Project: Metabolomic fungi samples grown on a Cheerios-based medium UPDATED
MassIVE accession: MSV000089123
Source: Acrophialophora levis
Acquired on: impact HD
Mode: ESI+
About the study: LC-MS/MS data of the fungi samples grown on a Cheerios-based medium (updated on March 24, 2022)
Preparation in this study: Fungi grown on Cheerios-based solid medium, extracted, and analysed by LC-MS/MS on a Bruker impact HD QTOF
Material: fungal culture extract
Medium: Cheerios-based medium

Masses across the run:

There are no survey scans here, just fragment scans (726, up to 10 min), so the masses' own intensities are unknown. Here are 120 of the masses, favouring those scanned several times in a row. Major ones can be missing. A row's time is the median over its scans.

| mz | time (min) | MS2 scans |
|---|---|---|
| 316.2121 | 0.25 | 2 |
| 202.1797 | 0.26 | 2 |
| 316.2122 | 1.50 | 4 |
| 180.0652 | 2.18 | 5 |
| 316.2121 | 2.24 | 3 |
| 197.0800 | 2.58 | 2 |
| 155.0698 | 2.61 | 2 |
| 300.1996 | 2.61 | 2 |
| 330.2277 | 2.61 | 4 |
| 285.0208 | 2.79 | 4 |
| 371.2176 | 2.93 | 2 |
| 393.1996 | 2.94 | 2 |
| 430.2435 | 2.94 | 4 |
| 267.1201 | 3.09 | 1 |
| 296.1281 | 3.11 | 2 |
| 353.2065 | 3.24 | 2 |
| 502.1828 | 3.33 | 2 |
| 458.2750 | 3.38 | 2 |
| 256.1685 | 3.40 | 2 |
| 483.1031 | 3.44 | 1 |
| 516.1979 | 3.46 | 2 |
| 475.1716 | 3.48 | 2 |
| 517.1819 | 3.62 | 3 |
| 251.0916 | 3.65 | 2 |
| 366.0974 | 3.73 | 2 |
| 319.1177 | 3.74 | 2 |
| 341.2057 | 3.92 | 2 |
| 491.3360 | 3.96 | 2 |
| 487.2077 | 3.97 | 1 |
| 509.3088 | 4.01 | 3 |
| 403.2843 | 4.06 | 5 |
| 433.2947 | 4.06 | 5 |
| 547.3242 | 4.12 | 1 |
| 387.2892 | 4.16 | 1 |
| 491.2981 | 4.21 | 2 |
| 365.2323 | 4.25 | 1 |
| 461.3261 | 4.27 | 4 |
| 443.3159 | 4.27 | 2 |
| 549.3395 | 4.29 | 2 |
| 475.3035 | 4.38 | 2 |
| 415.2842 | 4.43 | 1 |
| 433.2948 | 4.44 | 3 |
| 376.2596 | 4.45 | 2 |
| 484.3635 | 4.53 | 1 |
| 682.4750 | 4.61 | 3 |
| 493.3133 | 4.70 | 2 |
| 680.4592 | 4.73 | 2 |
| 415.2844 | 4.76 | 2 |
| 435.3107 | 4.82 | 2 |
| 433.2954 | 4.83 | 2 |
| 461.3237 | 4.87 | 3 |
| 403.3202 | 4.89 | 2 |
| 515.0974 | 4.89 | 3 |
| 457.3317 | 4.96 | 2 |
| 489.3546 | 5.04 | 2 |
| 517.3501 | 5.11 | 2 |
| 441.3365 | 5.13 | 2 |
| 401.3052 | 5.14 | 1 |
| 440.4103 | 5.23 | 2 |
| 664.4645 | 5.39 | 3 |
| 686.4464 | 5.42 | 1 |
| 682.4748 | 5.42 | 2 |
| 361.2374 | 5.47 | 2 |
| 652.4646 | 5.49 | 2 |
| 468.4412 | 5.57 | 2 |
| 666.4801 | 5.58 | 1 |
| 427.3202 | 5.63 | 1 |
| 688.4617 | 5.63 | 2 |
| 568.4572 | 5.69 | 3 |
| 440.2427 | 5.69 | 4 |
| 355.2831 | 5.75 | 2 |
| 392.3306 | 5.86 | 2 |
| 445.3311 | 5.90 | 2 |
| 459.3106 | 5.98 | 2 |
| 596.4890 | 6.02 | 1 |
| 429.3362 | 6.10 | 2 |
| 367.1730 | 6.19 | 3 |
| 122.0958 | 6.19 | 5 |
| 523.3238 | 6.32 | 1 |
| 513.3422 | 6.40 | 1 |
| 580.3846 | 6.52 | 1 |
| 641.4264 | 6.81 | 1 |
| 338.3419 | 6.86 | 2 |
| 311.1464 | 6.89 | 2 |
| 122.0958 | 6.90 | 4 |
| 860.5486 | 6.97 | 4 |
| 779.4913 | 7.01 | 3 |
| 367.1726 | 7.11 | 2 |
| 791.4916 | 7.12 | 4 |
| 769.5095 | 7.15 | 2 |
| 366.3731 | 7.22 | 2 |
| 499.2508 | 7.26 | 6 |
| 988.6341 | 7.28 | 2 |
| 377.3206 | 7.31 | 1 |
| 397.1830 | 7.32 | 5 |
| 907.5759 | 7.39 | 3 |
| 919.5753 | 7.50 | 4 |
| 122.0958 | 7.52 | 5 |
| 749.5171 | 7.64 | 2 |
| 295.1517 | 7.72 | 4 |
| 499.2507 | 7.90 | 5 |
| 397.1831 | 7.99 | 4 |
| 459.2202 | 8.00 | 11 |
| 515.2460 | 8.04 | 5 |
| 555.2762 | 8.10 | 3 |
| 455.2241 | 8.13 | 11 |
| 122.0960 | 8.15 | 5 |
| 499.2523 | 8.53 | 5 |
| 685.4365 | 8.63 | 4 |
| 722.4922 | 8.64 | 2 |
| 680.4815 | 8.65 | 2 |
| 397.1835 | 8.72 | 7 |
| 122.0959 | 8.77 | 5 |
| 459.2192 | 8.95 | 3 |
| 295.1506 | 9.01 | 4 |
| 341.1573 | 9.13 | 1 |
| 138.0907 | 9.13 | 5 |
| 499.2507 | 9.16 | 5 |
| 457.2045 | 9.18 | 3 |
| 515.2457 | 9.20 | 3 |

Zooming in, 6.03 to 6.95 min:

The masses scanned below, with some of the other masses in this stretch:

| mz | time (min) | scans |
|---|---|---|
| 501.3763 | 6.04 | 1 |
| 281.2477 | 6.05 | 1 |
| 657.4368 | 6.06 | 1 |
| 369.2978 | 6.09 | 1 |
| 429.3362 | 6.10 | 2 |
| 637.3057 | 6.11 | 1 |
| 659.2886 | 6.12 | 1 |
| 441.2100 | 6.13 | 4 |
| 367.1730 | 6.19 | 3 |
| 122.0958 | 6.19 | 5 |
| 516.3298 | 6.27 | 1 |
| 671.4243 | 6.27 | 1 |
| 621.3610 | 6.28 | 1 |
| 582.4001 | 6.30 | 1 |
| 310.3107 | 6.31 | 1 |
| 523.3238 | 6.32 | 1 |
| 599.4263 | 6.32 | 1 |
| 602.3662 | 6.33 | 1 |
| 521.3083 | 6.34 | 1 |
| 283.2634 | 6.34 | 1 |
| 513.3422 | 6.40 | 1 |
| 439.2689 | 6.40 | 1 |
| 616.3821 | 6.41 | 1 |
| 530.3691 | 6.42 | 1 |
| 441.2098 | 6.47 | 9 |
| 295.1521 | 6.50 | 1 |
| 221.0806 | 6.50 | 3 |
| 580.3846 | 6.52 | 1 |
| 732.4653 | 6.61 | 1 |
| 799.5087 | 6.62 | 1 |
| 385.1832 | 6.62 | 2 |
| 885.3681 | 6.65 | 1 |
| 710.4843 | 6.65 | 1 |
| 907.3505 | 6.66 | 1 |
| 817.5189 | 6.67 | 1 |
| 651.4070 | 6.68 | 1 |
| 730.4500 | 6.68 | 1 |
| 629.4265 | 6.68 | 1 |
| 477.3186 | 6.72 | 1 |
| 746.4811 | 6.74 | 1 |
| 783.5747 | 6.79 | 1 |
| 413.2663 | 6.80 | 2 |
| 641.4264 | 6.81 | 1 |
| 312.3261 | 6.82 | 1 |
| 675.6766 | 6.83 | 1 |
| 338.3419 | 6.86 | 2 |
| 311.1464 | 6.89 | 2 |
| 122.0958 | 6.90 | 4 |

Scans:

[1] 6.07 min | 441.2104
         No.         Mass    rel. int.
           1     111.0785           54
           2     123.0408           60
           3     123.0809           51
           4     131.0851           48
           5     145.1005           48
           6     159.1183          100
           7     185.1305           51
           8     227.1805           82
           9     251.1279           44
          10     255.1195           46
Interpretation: Tentative composition C20H34NaO9+. This scan alone may not settle the call. (p = 0.79).
Fragment ions: 111.0785 C5H12NaO+; 131.0851 C10H11+; 145.1005 C11H13+; 251.1279 C14H19O4+; 255.1195 C11H20NaO5+

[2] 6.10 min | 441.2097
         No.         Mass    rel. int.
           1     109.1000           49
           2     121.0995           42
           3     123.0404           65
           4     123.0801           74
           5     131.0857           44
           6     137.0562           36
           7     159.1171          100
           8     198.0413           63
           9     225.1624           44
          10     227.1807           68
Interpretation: Ion C20H34NaO9+, likely [M+Na]+ of C20H34O9; structure open. This scan alone may not settle the call. (p = 0.79).
Fragment ions: 109.1000 C8H13+; 131.0857 C10H11+; 137.0562 C6H10NaO2+; 159.1171 C12H15+; 225.1624 C17H21+

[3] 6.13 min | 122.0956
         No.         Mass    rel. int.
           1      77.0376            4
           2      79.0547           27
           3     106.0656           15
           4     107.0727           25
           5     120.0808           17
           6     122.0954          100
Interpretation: Ion C8H12N+, likely [M+H]+ of C8H11N; structure open. (p = 0.98). Class: Pyridines and derivatives.
Chance of each structure for C8H11N [M+H]+: 38% 2,4,6-Trimethylpyridine, Cc1cc(C)nc(C)c1; 4% 2,3,6-trimethylpyridine, Cc1ccc(C)c(C)n1; 58% not listed
Fragment ions: 77.0376 C6H5+ (C2H7N lost); 79.0547 C6H7+ (C2H5N lost); 106.0656 C7H8N+ (CH4 lost); 107.0727 C7H9N+•; 122.0954 precursor

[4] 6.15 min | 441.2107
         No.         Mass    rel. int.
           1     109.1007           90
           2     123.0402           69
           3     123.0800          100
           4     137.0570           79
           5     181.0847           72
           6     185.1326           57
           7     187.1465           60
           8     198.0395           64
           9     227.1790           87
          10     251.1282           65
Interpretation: Tentative composition C20H34NaO9+. This scan alone may not settle the call. (p = 0.68).
Fragment ions: 109.1007 C8H13+; 137.0570 C6H10NaO2+; 181.0847 C10H13O3+; 185.1326 C14H17+; 187.1465 C14H19+; 227.1790 C17H23+

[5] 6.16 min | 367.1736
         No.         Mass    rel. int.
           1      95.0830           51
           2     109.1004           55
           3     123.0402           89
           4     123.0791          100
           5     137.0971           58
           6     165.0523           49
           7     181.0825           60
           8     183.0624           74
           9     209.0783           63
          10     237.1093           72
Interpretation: Tentative composition C19H27O7+. This scan alone may not settle the call. Much of the strong signal is not assigned to this ion.

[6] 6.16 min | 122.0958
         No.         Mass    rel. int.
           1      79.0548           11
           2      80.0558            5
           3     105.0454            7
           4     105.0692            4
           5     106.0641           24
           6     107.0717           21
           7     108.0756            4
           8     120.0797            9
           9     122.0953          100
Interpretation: Ion C8H12N+, likely [M+H]+ of C8H11N; structure open. This scan alone may not settle the call. (p = 0.85).
Chance of each structure for C8H11N [M+H]+: 31% 2,4,6-Trimethylpyridine, Cc1cc(C)nc(C)c1; 3% 2,3,6-trimethylpyridine, Cc1ccc(C)c(C)n1; 66% not listed
Fragment ions: 79.0548 C6H7+ (C2H5N lost); 105.0692 C8H9+ (NH3 lost); 106.0641 C7H8N+ (CH4 lost); 107.0717 C7H9N+•; 122.0953 precursor

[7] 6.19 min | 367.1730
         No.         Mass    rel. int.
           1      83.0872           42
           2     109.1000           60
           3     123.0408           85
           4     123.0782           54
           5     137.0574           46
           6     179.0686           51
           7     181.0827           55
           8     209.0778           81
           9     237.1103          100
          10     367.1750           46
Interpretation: Tentative composition C19H27O7+. This scan alone may not settle the call. Much of the strong signal is not assigned to this ion.

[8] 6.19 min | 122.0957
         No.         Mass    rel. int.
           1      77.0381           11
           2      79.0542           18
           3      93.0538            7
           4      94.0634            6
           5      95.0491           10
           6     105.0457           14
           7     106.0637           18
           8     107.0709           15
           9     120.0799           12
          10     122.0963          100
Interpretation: Tentative composition C8H12N+. This scan alone may not settle the call.

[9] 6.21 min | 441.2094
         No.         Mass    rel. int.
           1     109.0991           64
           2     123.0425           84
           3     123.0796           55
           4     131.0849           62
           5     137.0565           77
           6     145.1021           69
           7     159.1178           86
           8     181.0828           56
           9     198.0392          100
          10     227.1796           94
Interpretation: Ion C20H34NaO9+, likely [M+Na]+ of C20H34O9; structure open. This scan alone may not settle the call. (p = 0.81).
Fragment ions: 131.0849 C10H11+; 137.0565 C6H10NaO2+; 181.0828 C8H14NaO3+; 227.1796 C17H23+

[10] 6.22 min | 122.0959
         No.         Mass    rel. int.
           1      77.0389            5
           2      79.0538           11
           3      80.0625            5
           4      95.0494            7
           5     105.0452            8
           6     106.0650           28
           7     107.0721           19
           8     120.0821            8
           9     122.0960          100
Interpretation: Ion C8H12N+, likely [M+H]+ of C8H11N; structure open. (p = 0.88).
Chance of each structure for C8H11N [M+H]+: 21% 2,4,6-Trimethylpyridine, Cc1cc(C)nc(C)c1; 4% 3,5-Xylidine, Cc1cc(C)cc(N)c1; 3% 2,3-Xylidine, Cc1cccc(N)c1C; 3% 2,4-Dimethylaniline, Cc1ccc(N)c(C)c1; 69% not listed
Fragment ions: 77.0389 C6H5+ (C2H7N lost); 79.0538 C6H7+ (C2H5N lost); 106.0650 C7H8N+ (CH4 lost); 107.0721 C7H9N+•; 122.0960 precursor

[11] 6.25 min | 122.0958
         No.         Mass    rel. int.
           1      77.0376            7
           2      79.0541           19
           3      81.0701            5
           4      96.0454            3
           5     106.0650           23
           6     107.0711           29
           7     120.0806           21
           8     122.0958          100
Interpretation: Ion C8H12N+, likely [M+H]+ of C8H11N; structure open. (p = 0.88).
Chance of each structure for C8H11N [M+H]+: 21% 2,4,6-Trimethylpyridine, Cc1cc(C)nc(C)c1; 4% 3,5-Xylidine, Cc1cc(C)cc(N)c1; 3% 2,3-Xylidine, Cc1cccc(N)c1C; 3% 2,4-Dimethylaniline, Cc1ccc(N)c(C)c1; 69% not listed
Fragment ions: 77.0376 C6H5+ (C2H7N lost); 79.0541 C6H7+ (C2H5N lost); 81.0701 C6H9+ (C2H3N lost); 106.0650 C7H8N+ (CH4 lost); 122.0958 precursor

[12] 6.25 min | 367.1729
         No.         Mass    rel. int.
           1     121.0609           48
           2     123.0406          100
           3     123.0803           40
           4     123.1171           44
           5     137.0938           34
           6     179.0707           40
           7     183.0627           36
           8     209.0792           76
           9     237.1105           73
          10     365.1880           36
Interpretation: Tentative composition C19H27O7+. This scan alone may not settle the call.

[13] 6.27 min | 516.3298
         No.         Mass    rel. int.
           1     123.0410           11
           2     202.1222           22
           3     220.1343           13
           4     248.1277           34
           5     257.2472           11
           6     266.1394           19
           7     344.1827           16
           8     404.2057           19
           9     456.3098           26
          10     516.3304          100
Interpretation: Ion C28H47NNaO6+, likely [M+Na]+ of C28H47NO6; structure open. (p = 0.88).
Fragment ions: 202.1222 C13H16NO+; 248.1277 C14H18NO3+; 257.2472 C16H33O2+; 344.1827 C18H27NNaO4+; 456.3098 C28H42NO4+; 516.3304 precursor

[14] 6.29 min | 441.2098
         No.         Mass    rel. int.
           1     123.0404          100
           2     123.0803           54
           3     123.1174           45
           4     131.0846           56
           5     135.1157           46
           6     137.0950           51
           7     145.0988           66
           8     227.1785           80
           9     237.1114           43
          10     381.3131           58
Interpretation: Ion C20H34NaO9+, likely [M+Na]+ of C20H34O9; structure open. This scan alone may not settle the call. (p = 0.79).
Fragment ions: 123.1174 C9H15+; 131.0846 C10H11+; 135.1157 C10H15+; 137.0950 C9H13O+; 227.1785 C17H23+; 237.1114 C13H17O4+

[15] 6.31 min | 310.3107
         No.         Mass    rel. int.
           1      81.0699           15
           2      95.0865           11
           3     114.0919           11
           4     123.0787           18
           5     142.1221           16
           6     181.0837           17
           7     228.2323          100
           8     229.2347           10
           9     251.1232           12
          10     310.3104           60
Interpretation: Ion formula C20H40NO+; adduct and structure open. (p = 0.92).
Chance of each structure for C20H39NO [M+H]+: 19% N-cyclohexyltetradecanamide, CCCCCCCCCCCCCC(=O)NC1CCCCC1; 81% not listed
Fragment ions: 81.0699 C6H9+; 114.0919 C6H12NO+; 142.1221 C8H16NO+; 228.2323 C14H30NO+ (C6H10 lost); 310.3104 precursor

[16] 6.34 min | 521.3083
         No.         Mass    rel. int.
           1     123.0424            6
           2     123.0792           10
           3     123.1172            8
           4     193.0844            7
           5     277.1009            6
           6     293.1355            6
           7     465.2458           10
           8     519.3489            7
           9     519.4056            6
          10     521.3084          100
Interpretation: Tentative composition C27H46NaO8+. (p = 0.57).
Fragment ions: 123.1172 C9H15+; 193.0844 C11H13O3+; 293.1355 C14H22NaO5+; 465.2458 C23H38NaO8+ (C4H8 lost); 521.3084 precursor

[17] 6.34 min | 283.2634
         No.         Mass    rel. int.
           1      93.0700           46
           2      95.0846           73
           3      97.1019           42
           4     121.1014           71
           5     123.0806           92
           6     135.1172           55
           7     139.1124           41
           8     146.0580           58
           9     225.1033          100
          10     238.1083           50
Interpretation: Ion formula C18H35O2+; adduct and structure open. Much of the strong signal is not assigned to this ion.

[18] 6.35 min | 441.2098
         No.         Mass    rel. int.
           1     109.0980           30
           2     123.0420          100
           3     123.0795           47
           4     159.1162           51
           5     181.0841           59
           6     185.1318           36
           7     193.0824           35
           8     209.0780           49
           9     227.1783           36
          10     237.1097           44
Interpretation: Ion C20H34NaO9+, likely [M+Na]+ of C20H34O9; structure open. This scan alone may not settle the call. (p = 0.81).
Fragment ions: 159.1162 C12H15+; 185.1318 C14H17+; 193.0824 C9H14NaO3+; 209.0780 C9H14NaO4+; 227.1783 C17H23+; 237.1097 C11H18NaO4+

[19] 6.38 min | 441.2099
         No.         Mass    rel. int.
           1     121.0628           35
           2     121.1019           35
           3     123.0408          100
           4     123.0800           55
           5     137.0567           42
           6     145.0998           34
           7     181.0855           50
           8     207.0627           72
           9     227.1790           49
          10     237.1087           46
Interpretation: Ion C20H34NaO9+, likely [M+Na]+ of C20H34O9; structure open. This scan alone may not settle the call. (p = 0.81).
Fragment ions: 121.0628 C6H10NaO+; 137.0567 C6H10NaO2+; 145.0998 C11H13+; 181.0855 C10H13O3+; 207.0627 C9H12NaO4+; 227.1790 C17H23+; 237.1087 C11H18NaO4+

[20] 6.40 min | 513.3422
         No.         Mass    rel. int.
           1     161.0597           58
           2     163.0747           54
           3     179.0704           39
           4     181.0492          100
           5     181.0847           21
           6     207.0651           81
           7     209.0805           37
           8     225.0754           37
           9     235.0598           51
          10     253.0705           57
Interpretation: Ion C28H49O8+, likely [M+H]+ of C28H48O8; structure open. (p = 0.86).
Fragment ions: 161.0597 C10H9O2+; 163.0747 C10H11O2+; 179.0704 C10H11O3+; 181.0492 C9H9O4+; 181.0847 C10H13O3+; 207.0651 C11H11O4+; 209.0805 C11H13O4+; 225.0754 C11H13O5+; 235.0598 C12H11O5+; 253.0705 C12H13O6+

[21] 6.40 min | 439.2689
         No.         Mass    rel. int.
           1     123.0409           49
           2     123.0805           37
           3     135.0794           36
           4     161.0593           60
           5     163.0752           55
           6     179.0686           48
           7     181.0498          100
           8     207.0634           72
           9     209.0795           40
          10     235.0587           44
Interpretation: Formula: undetermined. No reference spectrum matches.

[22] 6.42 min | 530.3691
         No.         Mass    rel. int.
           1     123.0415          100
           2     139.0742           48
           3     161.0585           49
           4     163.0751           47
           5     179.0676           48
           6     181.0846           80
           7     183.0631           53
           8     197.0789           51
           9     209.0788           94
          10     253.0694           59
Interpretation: Elutes with scan 20, and together they fit one molecule, C28H48O8, as [M+H]+ there and [M+NH4]+ here. So this ion is probably C28H52NO8+.

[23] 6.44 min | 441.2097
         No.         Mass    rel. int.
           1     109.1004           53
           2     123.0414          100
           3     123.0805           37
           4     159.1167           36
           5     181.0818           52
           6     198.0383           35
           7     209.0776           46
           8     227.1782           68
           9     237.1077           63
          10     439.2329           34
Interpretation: Ion C20H34NaO9+, likely [M+Na]+ of C20H34O9; structure open. This scan alone may not settle the call. (p = 0.80).
Fragment ions: 109.1004 C8H13+; 159.1167 C12H15+; 209.0776 C9H14NaO4+; 227.1782 C17H23+

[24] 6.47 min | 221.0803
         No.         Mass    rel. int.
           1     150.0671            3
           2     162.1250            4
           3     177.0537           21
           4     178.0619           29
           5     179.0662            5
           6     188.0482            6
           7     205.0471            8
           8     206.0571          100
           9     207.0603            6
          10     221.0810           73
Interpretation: Likely Eugenitin, COc1cc2oc(C)cc(=O)c2c(O)c1C or a close isomer (C12H12O4, [M+H]+). (p = 0.78).
Chance of each structure for C12H12O4 [M+H]+: 36% Eugenitin, COc1cc2oc(C)cc(=O)c2c(O)c1C; 6% 2,6-dimethyl-5-methoxyl-7-hydroxylchromone, COc1c(C)c(O)cc2oc(C)cc(=O)c12; 4% Isoeugenitin, COc1cc(O)c2c(=O)cc(C)oc2c1C; 54% not listed
Fragment ions: 177.0537 C10H9O3+ (C2H4O lost); 178.0619 C10H10O3+•; 206.0571 C11H10O4+•; 221.0810 precursor

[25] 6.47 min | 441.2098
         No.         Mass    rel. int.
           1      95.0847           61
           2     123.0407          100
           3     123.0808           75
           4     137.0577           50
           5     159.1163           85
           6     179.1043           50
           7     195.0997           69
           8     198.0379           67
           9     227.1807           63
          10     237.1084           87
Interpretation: Ion C20H34NaO9+, likely [M+Na]+ of C20H34O9; structure open. This scan alone may not settle the call. (p = 0.81).
Fragment ions: 95.0847 C7H11+; 137.0577 C6H10NaO2+; 159.1163 C12H15+; 179.1043 C9H16NaO2+; 237.1084 C11H18NaO4+

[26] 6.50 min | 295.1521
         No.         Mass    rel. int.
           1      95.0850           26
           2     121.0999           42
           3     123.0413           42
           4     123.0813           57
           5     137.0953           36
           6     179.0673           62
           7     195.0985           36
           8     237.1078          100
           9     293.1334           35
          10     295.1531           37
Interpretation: Low-mass fragments fit 95.0850 C7H11+. Formula: undetermined. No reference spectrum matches.

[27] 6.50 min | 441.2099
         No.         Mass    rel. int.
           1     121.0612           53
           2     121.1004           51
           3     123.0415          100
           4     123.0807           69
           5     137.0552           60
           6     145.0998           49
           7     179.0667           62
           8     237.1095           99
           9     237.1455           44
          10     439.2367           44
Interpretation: Ion C20H34NaO9+, likely [M+Na]+ of C20H34O9; structure open. This scan alone may not settle the call. (p = 0.81).
Fragment ions: 121.0612 C6H10NaO+; 121.1004 C9H13+; 145.0998 C11H13+; 179.0667 C8H12NaO3+; 237.1095 C11H18NaO4+; 237.1455 C12H22NaO3+

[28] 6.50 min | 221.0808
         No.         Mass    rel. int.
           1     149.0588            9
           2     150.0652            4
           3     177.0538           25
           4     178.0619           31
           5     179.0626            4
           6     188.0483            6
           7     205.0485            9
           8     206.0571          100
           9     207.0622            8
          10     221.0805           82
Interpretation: Likely Eugenitin, COc1cc2oc(C)cc(=O)c2c(O)c1C or a close isomer (C12H12O4, [M+H]+). (p = 0.78).
Chance of each structure for C12H12O4 [M+H]+: 37% Eugenitin, COc1cc2oc(C)cc(=O)c2c(O)c1C; 6% 2,6-dimethyl-5-methoxyl-7-hydroxylchromone, COc1c(C)c(O)cc2oc(C)cc(=O)c12; 4% Isoeugenitin, COc1cc(O)c2c(=O)cc(C)oc2c1C; 53% not listed
Fragment ions: 149.0588 C9H9O2+ (C3H4O2 lost); 177.0538 C10H9O3+ (C2H4O lost); 178.0619 C10H10O3+•; 205.0485 C11H9O4+ (CH4 lost); 206.0571 C11H10O4+•; 221.0805 precursor

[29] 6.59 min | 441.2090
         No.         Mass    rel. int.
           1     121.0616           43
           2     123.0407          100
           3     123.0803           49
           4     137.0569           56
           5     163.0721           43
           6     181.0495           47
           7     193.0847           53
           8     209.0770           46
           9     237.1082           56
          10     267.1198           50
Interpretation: Ion C20H34NaO9+, likely [M+Na]+ of C20H34O9; structure open. This scan alone may not settle the call. (p = 0.81).
Fragment ions: 121.0616 C6H10NaO+; 137.0569 C6H10NaO2+; 163.0721 C8H12NaO2+; 181.0495 C9H9O4+; 193.0847 C11H13O3+; 209.0770 C9H14NaO4+; 237.1082 C11H18NaO4+; 267.1198 C12H20NaO5+

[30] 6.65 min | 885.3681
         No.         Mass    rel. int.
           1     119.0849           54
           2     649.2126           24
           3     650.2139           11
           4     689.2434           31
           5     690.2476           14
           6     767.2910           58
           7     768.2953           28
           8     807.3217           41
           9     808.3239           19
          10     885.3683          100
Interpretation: Tentatively CC(C)(c1ccccc1)c1ccc(OP2(=O)OCC3(CO2)COP(=O)(Oc2ccc(C(C)(C)c4ccccc4)cc2C(C)(C)c2ccccc2)OC3)c(C(C)(C)c2ccccc2)c1 (C53H58O8P2, [M+H]+). (p = 0.55).
Chance of each structure for C53H58O8P2 [M+H]+: 55% CC(C)(c1ccccc1)c1ccc(OP2(=O)OCC3(CO2)COP(=O)(Oc2ccc(C(C)(C)c4ccccc4)cc2C(C)(C)c2ccccc2)OC3)c(C(C)(C)c2ccccc2)c1; 45% not listed
Fragment ions: 119.0849 C9H11+; 649.2126 C42H34O5P+; 767.2910 C51H44O5P+; 807.3217 C47H53O8P2+ (C6H6 lost); 885.3683 precursor

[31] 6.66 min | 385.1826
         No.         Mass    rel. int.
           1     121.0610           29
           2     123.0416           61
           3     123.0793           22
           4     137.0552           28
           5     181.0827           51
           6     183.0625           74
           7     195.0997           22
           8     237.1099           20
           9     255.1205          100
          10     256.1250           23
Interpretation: Formula: undetermined. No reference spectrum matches.

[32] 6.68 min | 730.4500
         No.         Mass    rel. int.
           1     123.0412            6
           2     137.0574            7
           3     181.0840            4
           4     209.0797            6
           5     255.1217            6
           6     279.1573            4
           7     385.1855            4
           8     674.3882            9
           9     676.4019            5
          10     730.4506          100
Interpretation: Ranked ion formulas (unconfirmed): C39H65NNaO10+ 0.17. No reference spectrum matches.

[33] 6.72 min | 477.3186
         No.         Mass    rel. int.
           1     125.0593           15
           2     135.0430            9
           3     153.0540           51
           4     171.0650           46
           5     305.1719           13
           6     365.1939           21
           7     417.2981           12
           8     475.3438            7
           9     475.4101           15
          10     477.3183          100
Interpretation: Ion C26H46NaO6+, likely [M+Na]+ of C26H46O6; structure open. (p = 0.87).
Chance of each structure for C26H46O6 [M+Na]+: 6% CCCCC(CC)COC(=O)C1CCC(OC(C)=O)CC1C(=O)OCC(CC)CCCC (in silico); 4% CCCCC(CC)COC(=O)C1CC(OC(C)=O)CC(C(=O)OCC(CC)CCCC)C1 (in silico); 90% not listed
Fragment ions: 125.0593 C7H9O2+; 135.0430 C8H7O2+; 153.0540 C8H9O3+; 171.0650 C8H11O4+; 305.1719 C16H26NaO4+; 417.2981 C26H41O4+; 477.3183 precursor

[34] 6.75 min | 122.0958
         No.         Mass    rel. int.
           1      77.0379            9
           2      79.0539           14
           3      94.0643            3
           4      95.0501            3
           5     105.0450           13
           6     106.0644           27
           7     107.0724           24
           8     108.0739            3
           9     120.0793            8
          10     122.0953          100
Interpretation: Ion C8H12N+, likely [M+H]+ of C8H11N; structure open. (p = 0.89).
Chance of each structure for C8H11N [M+H]+: 21% 2,4,6-Trimethylpyridine, Cc1cc(C)nc(C)c1; 4% 3,5-Xylidine, Cc1cc(C)cc(N)c1; 3% 2,3-Xylidine, Cc1cccc(N)c1C; 3% 2,4-Dimethylaniline, Cc1ccc(N)c(C)c1; 69% not listed
Fragment ions: 77.0379 C6H5+ (C2H7N lost); 79.0539 C6H7+ (C2H5N lost); 94.0643 C6H8N+ (C2H4 lost); 106.0644 C7H8N+ (CH4 lost); 107.0724 C7H9N+•; 122.0953 precursor

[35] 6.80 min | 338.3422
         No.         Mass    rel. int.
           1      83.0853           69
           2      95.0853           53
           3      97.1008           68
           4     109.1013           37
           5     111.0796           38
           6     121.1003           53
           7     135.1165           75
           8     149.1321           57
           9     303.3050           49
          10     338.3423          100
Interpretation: Ion formula C22H44NO+; adduct and structure open. (p = 1.00).
Fragment ions: 83.0853 C6H11+; 95.0853 C7H11+; 97.1008 C7H13+; 109.1013 C8H13+; 111.0796 C7H11O+; 121.1003 C9H13+; 135.1165 C10H15+; 149.1321 C11H17+; 338.3423 precursor

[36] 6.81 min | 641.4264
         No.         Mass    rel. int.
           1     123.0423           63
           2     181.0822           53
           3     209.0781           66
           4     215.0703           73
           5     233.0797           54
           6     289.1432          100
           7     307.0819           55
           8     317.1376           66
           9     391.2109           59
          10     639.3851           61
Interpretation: Tentative composition C35H61O10+. This ion alone may not settle the call.

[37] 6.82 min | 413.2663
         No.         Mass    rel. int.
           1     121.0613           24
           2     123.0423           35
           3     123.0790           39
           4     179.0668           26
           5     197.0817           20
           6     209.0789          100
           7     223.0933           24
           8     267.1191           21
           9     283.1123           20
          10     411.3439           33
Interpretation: Tentative composition C24H38NaO4+.

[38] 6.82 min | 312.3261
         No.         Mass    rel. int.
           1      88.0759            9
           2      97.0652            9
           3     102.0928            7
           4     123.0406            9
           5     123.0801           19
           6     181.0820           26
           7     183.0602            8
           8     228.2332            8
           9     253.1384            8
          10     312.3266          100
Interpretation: Tentative composition C20H42NO+. The call may need more than this one scan.

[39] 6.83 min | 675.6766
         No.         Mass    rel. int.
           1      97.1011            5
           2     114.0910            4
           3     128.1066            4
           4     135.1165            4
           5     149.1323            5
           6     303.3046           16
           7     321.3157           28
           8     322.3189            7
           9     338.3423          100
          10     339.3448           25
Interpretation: Ion formula C44H87N2O2+; adduct and structure open.

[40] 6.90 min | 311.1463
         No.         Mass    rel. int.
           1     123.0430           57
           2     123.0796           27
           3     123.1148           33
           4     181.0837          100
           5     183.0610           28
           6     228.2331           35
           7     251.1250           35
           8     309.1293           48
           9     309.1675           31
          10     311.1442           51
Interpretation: Tentative composition C14H24NaO6+. (p = 0.83).
Fragment ions: 181.0837 C8H14NaO3+; 251.1250 C12H20NaO4+ (C2H4O2 lost); 311.1442 precursor

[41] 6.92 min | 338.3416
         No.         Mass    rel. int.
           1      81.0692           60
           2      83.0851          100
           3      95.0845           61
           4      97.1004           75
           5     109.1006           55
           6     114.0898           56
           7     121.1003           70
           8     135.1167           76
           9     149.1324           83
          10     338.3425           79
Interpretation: Ion C22H44NO+, likely [M+H]+ of C22H43NO; structure open. (p = 0.95).
Fragment ions: 81.0692 C6H9+; 83.0851 C6H11+; 95.0845 C7H11+; 97.1004 C7H13+; 109.1006 C8H13+; 121.1003 C9H13+; 135.1167 C10H15+; 149.1324 C11H17+; 338.3425 precursor

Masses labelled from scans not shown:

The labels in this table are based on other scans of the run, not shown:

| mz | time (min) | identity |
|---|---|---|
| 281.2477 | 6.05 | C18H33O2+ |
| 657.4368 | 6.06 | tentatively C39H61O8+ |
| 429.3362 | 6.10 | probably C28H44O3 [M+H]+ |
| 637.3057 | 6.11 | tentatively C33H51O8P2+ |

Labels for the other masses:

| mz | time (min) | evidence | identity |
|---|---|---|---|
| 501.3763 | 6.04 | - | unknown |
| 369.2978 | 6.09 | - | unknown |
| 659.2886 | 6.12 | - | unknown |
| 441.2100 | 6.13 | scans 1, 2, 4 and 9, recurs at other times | probably C20H34O9 [M+Na]+ (perhaps background, or a peak's tail) |
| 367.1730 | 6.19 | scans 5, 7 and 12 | tentatively C19H27O7+ (the spectrum may be mixed) |
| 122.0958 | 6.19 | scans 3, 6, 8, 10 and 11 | probably C8H11N [M+H]+ |
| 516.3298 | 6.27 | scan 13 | probably C28H47NO6 [M+Na]+ |
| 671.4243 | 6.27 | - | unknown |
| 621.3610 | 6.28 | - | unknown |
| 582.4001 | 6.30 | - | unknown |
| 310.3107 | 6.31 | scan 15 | C20H40NO+ |
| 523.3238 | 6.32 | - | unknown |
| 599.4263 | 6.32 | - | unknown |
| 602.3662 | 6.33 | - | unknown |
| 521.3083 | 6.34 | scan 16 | tentatively C27H46NaO8+ |
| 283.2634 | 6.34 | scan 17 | probably C18H35O2+ (the spectrum may be mixed) |
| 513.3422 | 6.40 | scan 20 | probably C28H48O8 [M+H]+ |
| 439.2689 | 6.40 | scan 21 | unknown |
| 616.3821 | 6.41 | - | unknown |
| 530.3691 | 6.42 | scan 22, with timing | probably [M+NH4]+ of the molecule that gives 513.3422 (C28H48O8) |
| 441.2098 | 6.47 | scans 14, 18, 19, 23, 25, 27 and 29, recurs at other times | probably C20H34O9 [M+Na]+ (perhaps background, or a peak's tail) |
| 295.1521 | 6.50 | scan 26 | unknown |
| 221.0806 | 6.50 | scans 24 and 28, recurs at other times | likely Eugenitin or an isomer, C12H12O4 [M+H]+ (perhaps background, or a peak's tail) |
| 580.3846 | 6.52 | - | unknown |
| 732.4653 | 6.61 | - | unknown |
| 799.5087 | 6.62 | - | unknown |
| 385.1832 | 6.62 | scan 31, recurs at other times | unknown (perhaps background, or a peak's tail) |
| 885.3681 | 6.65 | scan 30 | tentatively CC(C)(c1ccccc1)c1ccc(OP2(=O)OCC3(CO2)COP(=O)(Oc2ccc(C(C)(C)c4ccccc4)cc2C(C)(C)c2ccccc2)OC3)c(C(C)(C)c2ccccc2)c1, C53H58O8P2 [M+H]+, usually a lab contaminant |
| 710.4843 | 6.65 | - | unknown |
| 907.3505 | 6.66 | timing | probably [M+Na]+ of the molecule that gives 885.3681 (C53H58O8P2), usually a lab contaminant |
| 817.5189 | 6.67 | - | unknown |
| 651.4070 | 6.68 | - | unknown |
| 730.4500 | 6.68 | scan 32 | unknown |
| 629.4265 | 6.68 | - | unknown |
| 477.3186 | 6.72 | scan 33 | probably C26H46O6 [M+Na]+ |
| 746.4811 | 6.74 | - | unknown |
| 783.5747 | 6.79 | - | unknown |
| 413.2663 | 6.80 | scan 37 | tentatively C24H38NaO4+ |
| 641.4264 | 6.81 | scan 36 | tentatively C35H61O10+ |
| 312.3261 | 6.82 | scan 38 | tentatively C20H42NO+ |
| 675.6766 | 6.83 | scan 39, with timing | probably [2M+H]+ of the molecule that gives 338.3419 (C22H43NO) |
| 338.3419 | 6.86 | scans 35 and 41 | probably C22H43NO [M+H]+ |
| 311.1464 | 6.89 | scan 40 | tentatively C14H24NaO6+ |
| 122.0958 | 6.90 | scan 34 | probably C8H11N [M+H]+ |

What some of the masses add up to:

- At 6.40 min, 2 masses probably come from one molecule, C28H48O8: 513.3422 [M+H]+ and 530.3691 [M+NH4]+.
- At 6.65 min, 2 masses probably come from one molecule, tentatively CC(C)(c1ccccc1)c1ccc(OP2(=O)OCC3(CO2)COP(=O)(Oc2ccc(C(C)(C)c4ccccc4)cc2C(C)(C)c2ccccc2)OC3)c(C(C)(C)c2ccccc2)c1 (C53H58O8P2), usually a lab contaminant: 885.3681 [M+H]+ and 907.3505 [M+Na]+.
- At 6.86 min, 2 masses probably come from one molecule, C22H43NO: 338.3419 [M+H]+ and 675.6766 [2M+H]+.